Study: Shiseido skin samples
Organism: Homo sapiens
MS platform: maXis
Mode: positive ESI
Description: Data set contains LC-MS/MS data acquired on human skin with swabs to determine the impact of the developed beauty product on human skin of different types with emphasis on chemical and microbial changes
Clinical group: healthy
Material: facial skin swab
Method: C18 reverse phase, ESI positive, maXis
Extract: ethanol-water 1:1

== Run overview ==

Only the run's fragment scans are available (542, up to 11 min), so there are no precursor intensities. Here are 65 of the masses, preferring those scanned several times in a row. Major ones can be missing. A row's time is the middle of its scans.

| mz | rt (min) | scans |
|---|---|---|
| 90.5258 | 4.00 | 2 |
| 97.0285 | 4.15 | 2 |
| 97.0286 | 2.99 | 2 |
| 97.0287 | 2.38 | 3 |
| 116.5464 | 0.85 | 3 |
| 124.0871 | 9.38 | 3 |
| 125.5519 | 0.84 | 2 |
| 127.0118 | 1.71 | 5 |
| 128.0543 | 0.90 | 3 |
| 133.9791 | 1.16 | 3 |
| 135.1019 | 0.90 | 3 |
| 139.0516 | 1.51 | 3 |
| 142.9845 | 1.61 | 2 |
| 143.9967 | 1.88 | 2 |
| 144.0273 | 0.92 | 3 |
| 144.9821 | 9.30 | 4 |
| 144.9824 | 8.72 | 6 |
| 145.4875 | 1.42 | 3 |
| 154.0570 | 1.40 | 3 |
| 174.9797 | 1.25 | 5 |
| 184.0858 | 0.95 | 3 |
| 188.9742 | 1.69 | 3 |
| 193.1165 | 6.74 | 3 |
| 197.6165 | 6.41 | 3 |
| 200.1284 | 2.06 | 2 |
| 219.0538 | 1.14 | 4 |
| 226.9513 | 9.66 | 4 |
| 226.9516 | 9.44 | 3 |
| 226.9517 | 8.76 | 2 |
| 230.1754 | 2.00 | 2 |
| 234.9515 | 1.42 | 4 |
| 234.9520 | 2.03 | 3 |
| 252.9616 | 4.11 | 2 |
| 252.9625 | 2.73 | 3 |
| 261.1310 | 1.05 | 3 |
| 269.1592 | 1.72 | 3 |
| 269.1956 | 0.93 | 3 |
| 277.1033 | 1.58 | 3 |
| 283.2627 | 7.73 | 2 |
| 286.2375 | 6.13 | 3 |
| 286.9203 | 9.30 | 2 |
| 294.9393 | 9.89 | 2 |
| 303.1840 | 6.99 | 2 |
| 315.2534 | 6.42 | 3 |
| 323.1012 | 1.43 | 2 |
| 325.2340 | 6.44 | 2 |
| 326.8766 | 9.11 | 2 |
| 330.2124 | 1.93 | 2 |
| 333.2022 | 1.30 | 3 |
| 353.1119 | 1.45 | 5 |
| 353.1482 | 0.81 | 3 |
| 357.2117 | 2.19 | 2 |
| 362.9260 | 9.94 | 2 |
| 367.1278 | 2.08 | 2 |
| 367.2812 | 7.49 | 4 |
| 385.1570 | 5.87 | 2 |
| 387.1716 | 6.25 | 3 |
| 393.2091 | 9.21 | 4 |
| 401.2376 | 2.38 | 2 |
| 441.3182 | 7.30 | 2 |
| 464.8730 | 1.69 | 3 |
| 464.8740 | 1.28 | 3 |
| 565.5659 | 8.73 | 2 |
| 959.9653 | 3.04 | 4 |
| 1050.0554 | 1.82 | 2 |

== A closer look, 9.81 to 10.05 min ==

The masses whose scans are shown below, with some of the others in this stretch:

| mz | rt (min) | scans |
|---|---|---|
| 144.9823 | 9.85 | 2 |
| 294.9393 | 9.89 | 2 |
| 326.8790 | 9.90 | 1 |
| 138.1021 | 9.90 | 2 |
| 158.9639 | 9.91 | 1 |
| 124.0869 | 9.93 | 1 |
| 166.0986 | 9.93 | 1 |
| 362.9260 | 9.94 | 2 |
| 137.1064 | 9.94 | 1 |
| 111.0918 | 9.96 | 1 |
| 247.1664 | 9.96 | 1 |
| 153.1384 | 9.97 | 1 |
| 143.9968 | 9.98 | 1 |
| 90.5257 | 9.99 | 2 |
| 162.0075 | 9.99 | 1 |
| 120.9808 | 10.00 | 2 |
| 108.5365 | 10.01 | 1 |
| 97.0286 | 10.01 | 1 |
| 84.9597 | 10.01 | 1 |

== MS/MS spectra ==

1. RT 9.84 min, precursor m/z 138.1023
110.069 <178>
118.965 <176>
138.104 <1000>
Ion formula probably C7H12N3+. A better scan would help confirm this.

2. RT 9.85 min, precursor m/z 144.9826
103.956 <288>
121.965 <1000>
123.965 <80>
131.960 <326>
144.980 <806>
Probably not a sample metabolite as such: chromium adduct ion, CrC2H7NO3+. Confidence 0.86.

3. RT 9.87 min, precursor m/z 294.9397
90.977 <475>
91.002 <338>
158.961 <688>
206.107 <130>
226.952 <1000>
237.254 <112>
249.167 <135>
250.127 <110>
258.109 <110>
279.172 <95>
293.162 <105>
Reads as salt cluster ion. Confidence 0.80.

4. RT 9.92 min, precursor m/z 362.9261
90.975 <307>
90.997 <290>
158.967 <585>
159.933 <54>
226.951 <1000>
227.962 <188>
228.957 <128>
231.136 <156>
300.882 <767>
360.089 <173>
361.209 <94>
Reads as salt cluster ion. A better scan would help confirm this. Confidence 0.78.

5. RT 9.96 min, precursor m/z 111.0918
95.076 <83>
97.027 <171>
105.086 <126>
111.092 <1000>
Ion formula probably C6H11N2+.

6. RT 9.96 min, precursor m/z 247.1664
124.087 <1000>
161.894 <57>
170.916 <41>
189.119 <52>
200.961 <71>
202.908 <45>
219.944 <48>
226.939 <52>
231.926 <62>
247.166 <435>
Ion formula probably C12H19N6+. A better scan would help confirm this. Confidence 0.86.
Peaks: 247.166: C12H19N6+ (precursor) | 124.087: C6H10N3+

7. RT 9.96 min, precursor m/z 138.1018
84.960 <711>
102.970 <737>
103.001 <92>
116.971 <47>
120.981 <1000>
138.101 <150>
Reads as inorganic or metal-containing ion. Confidence 0.80.

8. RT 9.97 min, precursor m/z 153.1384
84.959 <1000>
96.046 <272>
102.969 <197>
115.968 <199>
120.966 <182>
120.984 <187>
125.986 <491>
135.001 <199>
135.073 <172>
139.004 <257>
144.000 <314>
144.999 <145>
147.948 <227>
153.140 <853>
Ion formula probably C9H17N2+. A better scan would help confirm this. Much of the strong signal is not assigned to this ion.

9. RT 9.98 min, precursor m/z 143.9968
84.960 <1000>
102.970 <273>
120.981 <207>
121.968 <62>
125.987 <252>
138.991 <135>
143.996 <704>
Reads as inorganic or metal-containing ion. Confidence 0.80.

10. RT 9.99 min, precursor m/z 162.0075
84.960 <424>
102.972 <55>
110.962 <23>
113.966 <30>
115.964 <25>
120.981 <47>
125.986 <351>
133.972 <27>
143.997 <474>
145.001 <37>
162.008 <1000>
Reads as inorganic or metal-containing ion. Confidence 0.80.

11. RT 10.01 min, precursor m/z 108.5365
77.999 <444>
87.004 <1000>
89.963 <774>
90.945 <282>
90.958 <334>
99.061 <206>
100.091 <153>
Reads as inorganic or metal-containing ion. A better scan would help confirm this. Confidence 0.78.

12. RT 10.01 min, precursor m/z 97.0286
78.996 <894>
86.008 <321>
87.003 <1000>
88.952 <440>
Ion formula probably C5H5O2+. A better scan would help confirm this. Much of the strong signal is not assigned to this ion.

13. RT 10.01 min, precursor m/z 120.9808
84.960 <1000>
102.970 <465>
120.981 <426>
Neutral losses: H2O to 102.970, 2 H2O to 84.960.

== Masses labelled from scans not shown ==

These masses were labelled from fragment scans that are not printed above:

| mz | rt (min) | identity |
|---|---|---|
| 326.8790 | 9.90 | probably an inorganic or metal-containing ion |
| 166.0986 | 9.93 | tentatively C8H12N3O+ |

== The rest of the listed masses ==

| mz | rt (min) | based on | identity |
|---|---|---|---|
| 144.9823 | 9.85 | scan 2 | probably a chromium adduct ion |
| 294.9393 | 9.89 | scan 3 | probably a salt cluster ion |
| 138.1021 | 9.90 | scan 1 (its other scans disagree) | tentatively C7H12N3+ |
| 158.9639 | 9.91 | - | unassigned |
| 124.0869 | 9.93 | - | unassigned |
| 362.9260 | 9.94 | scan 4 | probably a salt cluster ion |
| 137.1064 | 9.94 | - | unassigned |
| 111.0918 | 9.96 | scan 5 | tentatively C6H11N2+ |
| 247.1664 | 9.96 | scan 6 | tentatively C12H19N6+ |
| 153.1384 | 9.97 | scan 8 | tentatively C9H17N2+ (the spectrum may be mixed) |
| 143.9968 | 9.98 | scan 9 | probably an inorganic or metal-containing ion |
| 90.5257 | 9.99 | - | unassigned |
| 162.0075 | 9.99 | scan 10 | probably an inorganic or metal-containing ion |
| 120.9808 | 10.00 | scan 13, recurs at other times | unassigned (perhaps background, or a peak's tail) |
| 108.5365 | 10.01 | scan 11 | probably an inorganic or metal-containing ion |
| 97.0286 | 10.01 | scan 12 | tentatively C5H5O2+ (the spectrum may be mixed) |
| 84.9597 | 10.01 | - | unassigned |